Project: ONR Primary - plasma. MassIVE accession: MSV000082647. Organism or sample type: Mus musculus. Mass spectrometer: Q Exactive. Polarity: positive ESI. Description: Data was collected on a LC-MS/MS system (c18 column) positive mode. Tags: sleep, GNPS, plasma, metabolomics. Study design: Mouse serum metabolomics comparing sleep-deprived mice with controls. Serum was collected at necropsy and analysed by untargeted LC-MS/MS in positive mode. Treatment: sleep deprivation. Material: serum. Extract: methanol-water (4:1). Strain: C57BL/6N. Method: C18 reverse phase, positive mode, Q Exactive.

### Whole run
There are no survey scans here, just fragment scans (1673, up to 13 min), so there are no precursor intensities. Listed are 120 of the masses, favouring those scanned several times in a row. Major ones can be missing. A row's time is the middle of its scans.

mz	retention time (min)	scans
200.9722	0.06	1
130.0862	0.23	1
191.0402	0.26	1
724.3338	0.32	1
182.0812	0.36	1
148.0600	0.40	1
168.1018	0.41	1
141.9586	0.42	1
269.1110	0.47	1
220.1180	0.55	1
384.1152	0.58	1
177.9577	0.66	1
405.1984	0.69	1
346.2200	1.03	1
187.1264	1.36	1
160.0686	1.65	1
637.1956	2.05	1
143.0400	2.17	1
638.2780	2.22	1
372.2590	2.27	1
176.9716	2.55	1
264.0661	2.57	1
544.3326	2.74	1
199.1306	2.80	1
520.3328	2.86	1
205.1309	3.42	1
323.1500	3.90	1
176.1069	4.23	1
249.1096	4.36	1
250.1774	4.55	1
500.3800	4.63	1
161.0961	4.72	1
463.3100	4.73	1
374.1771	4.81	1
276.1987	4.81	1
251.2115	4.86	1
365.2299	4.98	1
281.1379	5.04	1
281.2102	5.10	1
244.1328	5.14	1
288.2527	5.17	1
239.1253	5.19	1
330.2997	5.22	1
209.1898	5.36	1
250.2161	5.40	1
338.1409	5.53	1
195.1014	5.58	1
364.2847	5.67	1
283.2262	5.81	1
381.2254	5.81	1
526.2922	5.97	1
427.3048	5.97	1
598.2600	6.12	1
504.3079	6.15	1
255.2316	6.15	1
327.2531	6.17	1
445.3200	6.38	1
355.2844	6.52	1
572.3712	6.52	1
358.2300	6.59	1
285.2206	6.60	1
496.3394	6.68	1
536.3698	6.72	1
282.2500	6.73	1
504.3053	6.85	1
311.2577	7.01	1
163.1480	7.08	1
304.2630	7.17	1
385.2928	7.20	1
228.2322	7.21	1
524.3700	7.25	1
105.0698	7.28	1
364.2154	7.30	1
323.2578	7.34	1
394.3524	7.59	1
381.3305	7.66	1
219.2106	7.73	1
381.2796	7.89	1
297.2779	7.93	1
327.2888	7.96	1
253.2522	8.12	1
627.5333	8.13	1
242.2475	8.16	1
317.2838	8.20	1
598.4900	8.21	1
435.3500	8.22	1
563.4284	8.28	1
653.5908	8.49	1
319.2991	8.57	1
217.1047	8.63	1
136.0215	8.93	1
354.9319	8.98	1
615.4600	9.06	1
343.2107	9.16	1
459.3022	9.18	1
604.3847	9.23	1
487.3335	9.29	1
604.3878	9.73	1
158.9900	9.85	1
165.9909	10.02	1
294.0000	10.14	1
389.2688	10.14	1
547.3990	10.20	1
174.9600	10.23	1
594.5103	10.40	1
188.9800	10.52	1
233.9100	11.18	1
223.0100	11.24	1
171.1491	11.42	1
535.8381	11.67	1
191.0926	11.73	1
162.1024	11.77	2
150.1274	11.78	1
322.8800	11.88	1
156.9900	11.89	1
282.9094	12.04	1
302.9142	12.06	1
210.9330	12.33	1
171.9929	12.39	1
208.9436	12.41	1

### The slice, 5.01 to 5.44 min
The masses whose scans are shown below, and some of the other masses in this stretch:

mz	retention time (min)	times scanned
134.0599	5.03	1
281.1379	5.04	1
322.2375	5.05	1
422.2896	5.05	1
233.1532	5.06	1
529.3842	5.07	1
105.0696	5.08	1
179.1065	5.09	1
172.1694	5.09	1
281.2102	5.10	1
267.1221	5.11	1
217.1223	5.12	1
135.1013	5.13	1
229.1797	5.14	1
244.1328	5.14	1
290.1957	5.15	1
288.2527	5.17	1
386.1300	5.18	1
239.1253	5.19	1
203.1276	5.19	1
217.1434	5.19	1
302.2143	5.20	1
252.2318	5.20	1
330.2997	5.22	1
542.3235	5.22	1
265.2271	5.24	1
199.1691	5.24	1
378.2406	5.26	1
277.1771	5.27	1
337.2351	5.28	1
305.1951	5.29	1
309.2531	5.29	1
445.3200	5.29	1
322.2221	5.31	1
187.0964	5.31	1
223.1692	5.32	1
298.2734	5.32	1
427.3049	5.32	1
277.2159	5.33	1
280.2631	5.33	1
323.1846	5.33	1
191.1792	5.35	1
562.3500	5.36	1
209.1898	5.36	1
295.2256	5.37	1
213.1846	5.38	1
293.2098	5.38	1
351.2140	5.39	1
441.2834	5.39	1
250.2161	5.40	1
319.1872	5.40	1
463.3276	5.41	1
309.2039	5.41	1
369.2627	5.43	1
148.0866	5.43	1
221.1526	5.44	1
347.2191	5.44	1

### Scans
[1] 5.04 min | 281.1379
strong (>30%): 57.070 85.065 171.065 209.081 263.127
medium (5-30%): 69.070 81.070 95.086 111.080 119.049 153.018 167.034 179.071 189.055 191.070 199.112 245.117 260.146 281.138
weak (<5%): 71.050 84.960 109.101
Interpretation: The ion is C15H21O5+. Estimated probability 1.00.
Assigned peaks: m/z 281.138 C15H21O5+ precursor; m/z 263.127 C15H19O4+ (H2O lost); m/z 245.117 C15H17O3+ (2 H2O lost); m/z 209.081 C11H13O4+ (C4H8O lost); m/z 199.112 C14H15O+; m/z 191.070 C11H11O3+ (C4H10O2 lost); m/z 179.071 C10H11O3+; m/z 171.065 C8H11O4+; m/z 167.034 C8H7O4+; m/z 153.018 C7H5O4+; m/z 119.049 C8H7O+; m/z 111.080 C7H11O+; m/z 109.101 C8H13+; m/z 95.086 C7H11+; m/z 85.065 C5H9O+; m/z 81.070 C6H9+; m/z 71.050 C4H7O+; m/z 69.070 C5H9+; m/z 57.070 C4H9+

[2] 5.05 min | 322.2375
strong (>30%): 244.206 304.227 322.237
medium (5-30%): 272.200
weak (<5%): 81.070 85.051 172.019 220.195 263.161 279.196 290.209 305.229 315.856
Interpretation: Likely formula C19H31NO3 ([M+H]+, ion C19H32NO3+). Estimated probability 0.95.
Chance of each structure for C19H31NO3 [M+H]+: 0.33 Penicolinate D, COC(=O)c1ccc(CCCCCCCCCCC(C)O)cn1; 0.03 CCCCCCCCC1CCC(O)c2[nH]c(C)c(OC)c(=O)c21; 0.64 other
Assigned peaks: m/z 322.237 C19H32NO3+ precursor; m/z 304.227 C19H30NO2+ (H2O lost); m/z 272.200 C18H26NO+; m/z 244.206 C17H26N+ (C2H6O3 lost)

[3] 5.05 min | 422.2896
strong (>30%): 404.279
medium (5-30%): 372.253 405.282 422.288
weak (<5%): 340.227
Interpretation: Likely formula C24H39NO5 ([M+H]+, ion C24H40NO5+). Estimated probability 0.99.
Assigned peaks: m/z 422.288 C24H40NO5+ precursor; m/z 404.279 C24H38NO4+ (H2O lost); m/z 372.253 C23H34NO3+

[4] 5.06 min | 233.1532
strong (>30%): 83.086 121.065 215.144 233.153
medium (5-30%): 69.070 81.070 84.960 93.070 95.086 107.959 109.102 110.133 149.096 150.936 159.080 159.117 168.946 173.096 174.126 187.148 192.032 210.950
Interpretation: The ion is C15H21O2+. Estimated probability 0.99.
Chance of each structure for C15H20O2 [M+H]+: 0.11 Atlanticone C, CC1(C)C=C2C(=O)C(CO)=C3CCC3(C)C2C1; 0.06 Phomophyllin F, CC1=C2C(O)CC2(C)C2CC(C)(C)C=C2C1=O; 0.83 other
Assigned peaks: m/z 233.153 C15H21O2+ precursor; m/z 215.144 C15H19O+ (H2O lost); m/z 187.148 C14H19+ (CH2O2 lost); m/z 173.096 C12H13O+ (C3H8O lost); m/z 159.117 C12H15+ (C3H6O2 lost); m/z 159.080 C11H11O+ (C4H10O lost); m/z 149.096 C10H13O+ (C5H8O lost); m/z 121.065 C8H9O+; m/z 109.102 C8H13+; m/z 95.086 C7H11+; m/z 93.070 C7H9+; m/z 83.086 C6H11+; m/z 81.070 C6H9+; m/z 69.070 C5H9+

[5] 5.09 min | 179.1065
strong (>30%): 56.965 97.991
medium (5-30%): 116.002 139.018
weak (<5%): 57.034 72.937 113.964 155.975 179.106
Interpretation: Ion formula probably C11H15O2+. The call may need more than this one scan. Some main peaks are unassigned, so the spectrum may be mixed.

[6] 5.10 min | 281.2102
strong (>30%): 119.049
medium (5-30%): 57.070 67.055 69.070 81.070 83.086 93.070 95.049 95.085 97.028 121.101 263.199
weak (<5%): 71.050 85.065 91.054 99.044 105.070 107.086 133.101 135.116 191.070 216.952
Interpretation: The ion is C17H29O3+. Estimated probability 0.96.
Assigned peaks: m/z 135.116 C10H15+; m/z 133.101 C10H13+; m/z 121.101 C9H13+; m/z 119.049 C8H7O+; m/z 107.086 C8H11+; m/z 105.070 C8H9+; m/z 99.044 C5H7O2+; m/z 97.028 C5H5O2+; m/z 95.085 C7H11+; m/z 95.049 C6H7O+; m/z 93.070 C7H9+; m/z 91.054 C7H7+; m/z 83.086 C6H11+; m/z 81.070 C6H9+; m/z 71.050 C4H7O+; m/z 69.070 C5H9+; m/z 67.055 C5H7+; m/z 57.070 C4H9+

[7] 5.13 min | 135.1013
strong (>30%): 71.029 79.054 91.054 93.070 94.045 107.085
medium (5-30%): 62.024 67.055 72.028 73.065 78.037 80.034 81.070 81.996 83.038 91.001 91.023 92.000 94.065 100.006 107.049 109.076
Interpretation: Likely formula C6H14O3 ([M+H]+, ion C6H15O3+). Some main peaks are unassigned, so the spectrum may be mixed.

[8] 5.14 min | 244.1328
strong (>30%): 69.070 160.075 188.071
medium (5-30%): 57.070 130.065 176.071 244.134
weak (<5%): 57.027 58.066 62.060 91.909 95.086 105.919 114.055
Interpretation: The ion is C15H18NO2+. Estimated probability 1.00. Likely class: Indoles and derivatives.
Assigned peaks: m/z 244.134 C15H18NO2+ precursor; m/z 188.071 C11H10NO2+ (C4H8 lost); m/z 176.071 C10H10NO2+ (C5H8 lost); m/z 160.075 C10H10NO+ (C5H8O lost); m/z 130.065 C9H8N+; m/z 95.086 C7H11+; m/z 69.070 C5H9+; m/z 62.060 C2H8NO+; m/z 57.070 C4H9+

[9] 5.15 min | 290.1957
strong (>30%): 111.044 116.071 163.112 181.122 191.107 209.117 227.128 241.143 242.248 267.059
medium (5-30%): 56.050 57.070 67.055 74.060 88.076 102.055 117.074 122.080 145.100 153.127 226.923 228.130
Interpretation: Ion formula probably C14H28NO5+. This scan alone may not settle the call. Estimated probability 0.80.
Assigned peaks: m/z 241.143 C13H21O4+; m/z 227.128 C12H19O4+; m/z 209.117 C12H17O3+; m/z 191.107 C12H15O2+; m/z 181.122 C11H17O2+; m/z 163.112 C11H15O+; m/z 153.127 C10H17O+; m/z 145.100 C11H13+; m/z 111.044 C6H7O2+; m/z 67.055 C5H7+; m/z 57.070 C4H9+

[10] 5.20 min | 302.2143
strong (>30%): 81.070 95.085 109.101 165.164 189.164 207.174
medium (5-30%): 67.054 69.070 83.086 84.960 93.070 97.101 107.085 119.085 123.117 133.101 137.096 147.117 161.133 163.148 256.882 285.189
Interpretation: Ion formula probably C16H32NO2S+. Estimated probability 0.81.
Assigned peaks: m/z 285.189 C16H29O2S+ (NH3 lost); m/z 207.174 C14H23O+; m/z 189.164 C14H21+; m/z 165.164 C12H21+; m/z 163.148 C12H19+; m/z 161.133 C12H17+; m/z 147.117 C11H15+; m/z 137.096 C9H13O+; m/z 133.101 C10H13+; m/z 123.117 C9H15+; m/z 119.085 C9H11+; m/z 109.101 C8H13+; m/z 107.085 C8H11+; m/z 97.101 C7H13+; m/z 95.085 C7H11+; m/z 93.070 C7H9+; m/z 83.086 C6H11+; m/z 81.070 C6H9+; m/z 69.070 C5H9+; m/z 67.054 C5H7+

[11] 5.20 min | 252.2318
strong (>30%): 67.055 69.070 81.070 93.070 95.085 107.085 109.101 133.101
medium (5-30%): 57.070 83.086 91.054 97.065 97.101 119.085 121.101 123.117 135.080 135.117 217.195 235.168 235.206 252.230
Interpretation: The ion is C16H30NO+. Estimated probability 1.00. Likely class: Fatty Acyls.
Assigned peaks: m/z 252.230 C16H30NO+ precursor; m/z 235.206 C16H27O+ (NH3 lost); m/z 217.195 C16H25+ (H2O + NH3 lost); m/z 135.117 C10H15+; m/z 135.080 C9H11O+; m/z 133.101 C10H13+; m/z 123.117 C9H15+; m/z 121.101 C9H13+; m/z 119.085 C9H11+; m/z 109.101 C8H13+; m/z 107.085 C8H11+; m/z 97.101 C7H13+; m/z 97.065 C6H9O+; m/z 95.085 C7H11+; m/z 93.070 C7H9+; m/z 91.054 C7H7+; m/z 83.086 C6H11+; m/z 81.070 C6H9+; m/z 69.070 C5H9+; m/z 67.055 C5H7+; m/z 57.070 C4H9+

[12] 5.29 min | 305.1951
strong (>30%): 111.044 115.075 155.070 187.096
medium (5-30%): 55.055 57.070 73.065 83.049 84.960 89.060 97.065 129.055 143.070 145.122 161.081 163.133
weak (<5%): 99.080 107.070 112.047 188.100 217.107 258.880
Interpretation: Likely formula C15H28O6 ([M+H]+, ion C15H29O6+). Estimated probability 0.99.
Assigned peaks: m/z 217.107 C10H17O5+ (C5H12O lost); m/z 187.096 C9H15O4+; m/z 163.133 C8H19O3+; m/z 161.081 C7H13O4+; m/z 155.070 C8H11O3+; m/z 145.122 C8H17O2+; m/z 143.070 C7H11O3+; m/z 129.055 C6H9O3+; m/z 115.075 C6H11O2+; m/z 111.044 C6H7O2+; m/z 99.080 C6H11O+; m/z 97.065 C6H9O+; m/z 89.060 C4H9O2+; m/z 83.049 C5H7O+; m/z 73.065 C4H9O+; m/z 57.070 C4H9+; m/z 55.055 C4H7+

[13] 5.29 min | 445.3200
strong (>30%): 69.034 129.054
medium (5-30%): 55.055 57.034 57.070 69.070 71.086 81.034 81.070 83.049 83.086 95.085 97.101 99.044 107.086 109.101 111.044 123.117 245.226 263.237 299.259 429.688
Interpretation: Low-mass fragments fit 129.054 C6H9O3+, 123.117 C9H15+, 111.044 C6H7O2+, 109.101 C8H13+, 107.086 C8H11+, 99.044 C5H7O2+, 97.101 C7H13+, 95.085 C7H11+, 83.086 C6H11+, 83.049 C5H7O+, 81.070 C6H9+, 81.034 C5H5O+, 71.086 C5H11+, 69.070 C5H9+, 69.034 C4H5O+, 57.070 C4H9+, 55.055 C4H7+. No confident formula. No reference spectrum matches.

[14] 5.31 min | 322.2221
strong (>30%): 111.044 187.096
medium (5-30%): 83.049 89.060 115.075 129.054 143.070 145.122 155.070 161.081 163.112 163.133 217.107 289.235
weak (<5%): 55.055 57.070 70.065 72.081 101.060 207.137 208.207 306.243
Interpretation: Comes out with scan 12, and the two masses fit one molecule, C15H28O6, as [M+H]+ there and [M+NH4]+ here. That would make the ion C15H32NO6+.
Assigned peaks: m/z 163.133 C8H19O3+; m/z 163.112 C11H15O+; m/z 161.081 C7H13O4+; m/z 155.070 C8H11O3+; m/z 145.122 C8H17O2+; m/z 143.070 C7H11O3+; m/z 129.054 C6H9O3+; m/z 115.075 C6H11O2+; m/z 111.044 C6H7O2+; m/z 89.060 C4H9O2+; m/z 83.049 C5H7O+

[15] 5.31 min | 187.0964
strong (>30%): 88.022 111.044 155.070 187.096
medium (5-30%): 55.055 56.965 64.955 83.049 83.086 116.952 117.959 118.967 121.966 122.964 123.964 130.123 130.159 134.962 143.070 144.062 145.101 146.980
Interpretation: Ion formula probably C9H15O4+.

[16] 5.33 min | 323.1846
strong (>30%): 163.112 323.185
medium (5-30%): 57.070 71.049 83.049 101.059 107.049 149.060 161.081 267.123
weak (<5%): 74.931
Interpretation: Ion formula probably C18H27O5+. Estimated probability 0.60.
Chance of each structure for C18H26O5 [M+H]+: 0.14 CC(C)(C)c1cc(CCC(=O)OCC2(CO)COC2)ccc1O (in silico); 0.86 other
Assigned peaks: m/z 323.185 C18H27O5+ precursor; m/z 267.123 C14H19O5+ (C4H8 lost); m/z 163.112 C11H15O+; m/z 161.081 C7H13O4+; m/z 149.060 C9H9O2+; m/z 107.049 C7H7O+; m/z 101.059 C5H9O2+; m/z 83.049 C5H7O+; m/z 71.049 C4H7O+; m/z 57.070 C4H9+

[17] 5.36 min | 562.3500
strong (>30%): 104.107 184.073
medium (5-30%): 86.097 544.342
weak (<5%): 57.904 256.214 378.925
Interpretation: Probably PC 20:2, C28H52NO8P, as [M+H]+. Estimated probability 0.83.
Assigned peaks: m/z 544.342 C28H51NO7P+ (H2O lost); m/z 184.073 C5H15NO4P+; m/z 104.107 C5H14NO+; m/z 86.097 C5H12N+

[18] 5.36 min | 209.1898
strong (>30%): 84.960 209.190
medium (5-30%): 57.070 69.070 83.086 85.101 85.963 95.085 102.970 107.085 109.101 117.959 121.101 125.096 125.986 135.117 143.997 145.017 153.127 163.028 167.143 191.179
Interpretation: The ion is C14H25O+. Estimated probability 0.97.
Assigned peaks: m/z 209.190 C14H25O+ precursor; m/z 191.179 C14H23+ (H2O lost); m/z 167.143 C11H19O+ (C3H6 lost); m/z 153.127 C10H17O+ (C4H8 lost); m/z 135.117 C10H15+ (C4H10O lost); m/z 125.096 C8H13O+ (C6H12 lost); m/z 121.101 C9H13+ (C5H12O lost); m/z 109.101 C8H13+; m/z 107.085 C8H11+; m/z 95.085 C7H11+; m/z 85.101 C6H13+; m/z 83.086 C6H11+; m/z 69.070 C5H9+; m/z 57.070 C4H9+

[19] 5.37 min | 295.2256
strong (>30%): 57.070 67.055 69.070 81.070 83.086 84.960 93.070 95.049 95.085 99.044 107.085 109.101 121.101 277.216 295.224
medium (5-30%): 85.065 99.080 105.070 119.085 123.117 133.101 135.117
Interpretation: Tentative: FA 18:3;O (C18H30O3, [M+H]+). Only the carbons, unsaturation and extra oxygens of the chain are known.
Assigned peaks: m/z 295.224 C18H31O3+ precursor; m/z 277.216 C18H29O2+ (H2O lost); m/z 135.117 C10H15+; m/z 133.101 C10H13+; m/z 123.117 C9H15+; m/z 121.101 C9H13+; m/z 119.085 C9H11+; m/z 109.101 C8H13+; m/z 107.085 C8H11+; m/z 105.070 C8H9+; m/z 99.080 C6H11O+; m/z 95.085 C7H11+; m/z 95.049 C6H7O+; m/z 93.070 C7H9+; m/z 83.086 C6H11+; m/z 81.070 C6H9+; m/z 69.070 C5H9+; m/z 67.055 C5H7+; m/z 57.070 C4H9+

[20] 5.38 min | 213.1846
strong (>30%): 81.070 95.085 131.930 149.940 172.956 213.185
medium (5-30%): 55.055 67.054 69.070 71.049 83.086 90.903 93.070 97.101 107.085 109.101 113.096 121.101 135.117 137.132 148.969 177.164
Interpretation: Likely formula C13H24O2 ([M+H]+, ion C13H25O2+).

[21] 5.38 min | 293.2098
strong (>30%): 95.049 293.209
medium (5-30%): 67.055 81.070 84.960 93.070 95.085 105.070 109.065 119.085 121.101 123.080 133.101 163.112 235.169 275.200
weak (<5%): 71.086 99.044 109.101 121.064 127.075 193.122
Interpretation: Neutral losses: H2O to 275.200. Low-mass fragments fit 163.112 C11H15O+, 133.101 C10H13+, 127.075 C7H11O2+, 121.101 C9H13+, 119.085 C9H11+, 109.101 C8H13+, 109.065 C7H9O+, 105.070 C8H9+, 99.044 C5H7O2+, 95.085 C7H11+, 95.049 C6H7O+, 93.070 C7H9+, 81.070 C6H9+, 71.086 C5H11+, 67.055 C5H7+. No confident formula. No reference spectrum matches.

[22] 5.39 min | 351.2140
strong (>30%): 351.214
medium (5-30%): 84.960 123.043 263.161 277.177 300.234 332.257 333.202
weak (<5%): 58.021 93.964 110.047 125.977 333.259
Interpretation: Ion formula probably C18H32NaO5+. This scan alone may not settle the call.

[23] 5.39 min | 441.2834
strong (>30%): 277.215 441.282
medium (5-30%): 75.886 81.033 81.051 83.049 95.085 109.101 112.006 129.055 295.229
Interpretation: Low-mass fragments fit 129.055 C6H9O3+, 109.101 C8H13+, 95.085 C7H11+, 83.049 C5H7O+, 81.033 C5H5O+. Ranked ion formulas (unconfirmed): C24H41O7+ 0.41. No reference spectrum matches.

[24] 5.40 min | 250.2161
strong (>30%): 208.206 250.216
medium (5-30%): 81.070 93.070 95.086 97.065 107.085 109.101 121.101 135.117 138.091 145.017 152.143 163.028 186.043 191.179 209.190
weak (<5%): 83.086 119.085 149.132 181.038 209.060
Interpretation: The ion is C16H28NO+. Another ion of the same compound would help confirm this. Estimated probability 0.93.
Assigned peaks: m/z 250.216 C16H28NO+ precursor; m/z 209.190 C14H25O+ (C2H3N lost); m/z 208.206 C14H26N+ (C2H2O lost); m/z 191.179 C14H23+ (C2H5NO lost); m/z 152.143 C10H18N+ (C6H10O lost); m/z 149.132 C11H17+; m/z 138.091 C8H12NO+; m/z 135.117 C10H15+; m/z 121.101 C9H13+; m/z 119.085 C9H11+; m/z 109.101 C8H13+; m/z 107.085 C8H11+; m/z 97.065 C6H9O+; m/z 95.086 C7H11+; m/z 93.070 C7H9+; m/z 83.086 C6H11+; m/z 81.070 C6H9+

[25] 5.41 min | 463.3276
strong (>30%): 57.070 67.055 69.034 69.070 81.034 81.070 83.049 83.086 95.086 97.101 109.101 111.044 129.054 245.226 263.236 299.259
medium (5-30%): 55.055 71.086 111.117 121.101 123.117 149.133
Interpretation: Likely formula C24H46O8 ([M+H]+, ion C24H47O8+). Estimated probability 0.78.
Chance of each structure for C24H46O8 [M+H]+: 0.09 CCCCCCCCC1OC1CCCCCCCC(=O)OCC(O)C(O)C(O)C(O)CO; 0.07 CCCCCCCCC(O)C(O)CCCCCCCC(=O)OCC(O)C1OCC(O)C1O (in silico); 0.84 other
Assigned peaks: m/z 299.259 C18H35O3+; m/z 245.226 C18H29+; m/z 149.133 C11H17+; m/z 129.054 C6H9O3+; m/z 123.117 C9H15+; m/z 121.101 C9H13+; m/z 111.117 C8H15+; m/z 111.044 C6H7O2+; m/z 109.101 C8H13+; m/z 97.101 C7H13+; m/z 95.086 C7H11+; m/z 83.086 C6H11+; m/z 83.049 C5H7O+; m/z 81.070 C6H9+; m/z 81.034 C5H5O+; m/z 71.086 C5H11+; m/z 69.070 C5H9+; m/z 69.034 C4H5O+; m/z 67.055 C5H7+; m/z 57.070 C4H9+; m/z 55.055 C4H7+

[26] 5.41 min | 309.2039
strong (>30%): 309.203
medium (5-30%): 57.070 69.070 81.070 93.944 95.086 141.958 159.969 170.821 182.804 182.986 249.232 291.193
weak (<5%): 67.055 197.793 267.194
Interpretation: Ion formula probably C16H30NaO4+. The call may need more than this one scan.

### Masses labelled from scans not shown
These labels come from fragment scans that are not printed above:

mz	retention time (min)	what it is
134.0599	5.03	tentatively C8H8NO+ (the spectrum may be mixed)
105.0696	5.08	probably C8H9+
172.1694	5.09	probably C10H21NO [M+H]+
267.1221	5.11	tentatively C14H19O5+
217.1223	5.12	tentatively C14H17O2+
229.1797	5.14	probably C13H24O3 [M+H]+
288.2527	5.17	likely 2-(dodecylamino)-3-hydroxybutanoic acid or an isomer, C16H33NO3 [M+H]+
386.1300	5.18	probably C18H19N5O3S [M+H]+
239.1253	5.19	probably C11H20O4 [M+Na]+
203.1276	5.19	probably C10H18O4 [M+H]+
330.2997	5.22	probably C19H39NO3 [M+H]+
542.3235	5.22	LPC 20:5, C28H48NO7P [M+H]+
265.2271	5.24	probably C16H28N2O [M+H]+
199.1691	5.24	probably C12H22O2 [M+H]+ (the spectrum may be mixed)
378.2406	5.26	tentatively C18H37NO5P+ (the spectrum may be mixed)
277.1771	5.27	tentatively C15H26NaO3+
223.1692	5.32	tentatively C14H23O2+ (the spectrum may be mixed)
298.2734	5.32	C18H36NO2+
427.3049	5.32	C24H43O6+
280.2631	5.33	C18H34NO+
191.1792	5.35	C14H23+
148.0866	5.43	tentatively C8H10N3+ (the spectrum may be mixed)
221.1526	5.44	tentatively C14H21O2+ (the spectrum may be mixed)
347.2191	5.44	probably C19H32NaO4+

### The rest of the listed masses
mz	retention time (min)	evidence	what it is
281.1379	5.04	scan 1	C15H21O5+
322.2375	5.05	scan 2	probably C19H31NO3 [M+H]+
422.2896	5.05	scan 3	probably C24H39NO5 [M+H]+
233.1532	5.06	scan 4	C15H21O2+
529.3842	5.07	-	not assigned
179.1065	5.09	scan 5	tentatively C11H15O2+ (the spectrum may be mixed)
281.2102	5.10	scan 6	C17H29O3+
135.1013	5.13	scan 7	probably C6H14O3 [M+H]+ (the spectrum may be mixed)
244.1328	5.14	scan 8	C15H18NO2+
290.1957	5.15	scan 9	tentatively C14H28NO5+
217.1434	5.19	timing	probably [M+H]+ of the molecule that gives 239.1253 (C11H20O4)
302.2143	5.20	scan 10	tentatively C16H32NO2S+
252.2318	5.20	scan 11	C16H30NO+
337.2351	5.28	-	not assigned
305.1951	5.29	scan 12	probably C15H28O6 [M+H]+
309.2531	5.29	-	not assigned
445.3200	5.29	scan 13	not assigned
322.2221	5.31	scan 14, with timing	probably [M+NH4]+ of the molecule that gives 305.1951 (C15H28O6)
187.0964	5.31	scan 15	tentatively C9H15O4+
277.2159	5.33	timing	probably [M+H-H2O]+ of the molecule that gives 295.2256 (tentatively FA 18:3;O or an isomer)
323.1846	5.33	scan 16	tentatively C18H27O5+
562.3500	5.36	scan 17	likely PC 20:2, C28H52NO8P [M+H]+
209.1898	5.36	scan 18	C14H25O+
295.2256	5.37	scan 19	tentatively FA 18:3;O or an isomer, C18H30O3 [M+H]+
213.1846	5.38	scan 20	probably C13H24O2 [M+H]+
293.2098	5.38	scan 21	not assigned
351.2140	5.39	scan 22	tentatively C18H32NaO5+
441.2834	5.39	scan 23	not assigned
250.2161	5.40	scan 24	probably C16H28NO+
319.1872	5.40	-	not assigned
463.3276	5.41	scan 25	probably C24H46O8 [M+H]+
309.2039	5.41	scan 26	tentatively C16H30NaO4+
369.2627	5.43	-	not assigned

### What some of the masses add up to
- At 5.19 min, 2 masses probably come from one molecule, C11H20O4: 239.1253 [M+Na]+ and 217.1434 [M+H]+.
- At 5.29 min, 2 masses probably come from one molecule, C15H28O6: 305.1951 [M+H]+ and 322.2221 [M+NH4]+.
- At 5.37 min, 2 masses probably come from one molecule, tentatively FA 18:3;O or an isomer (C18H30O3): 295.2256 [M+H]+ and 277.2159 [M+H-H2O]+.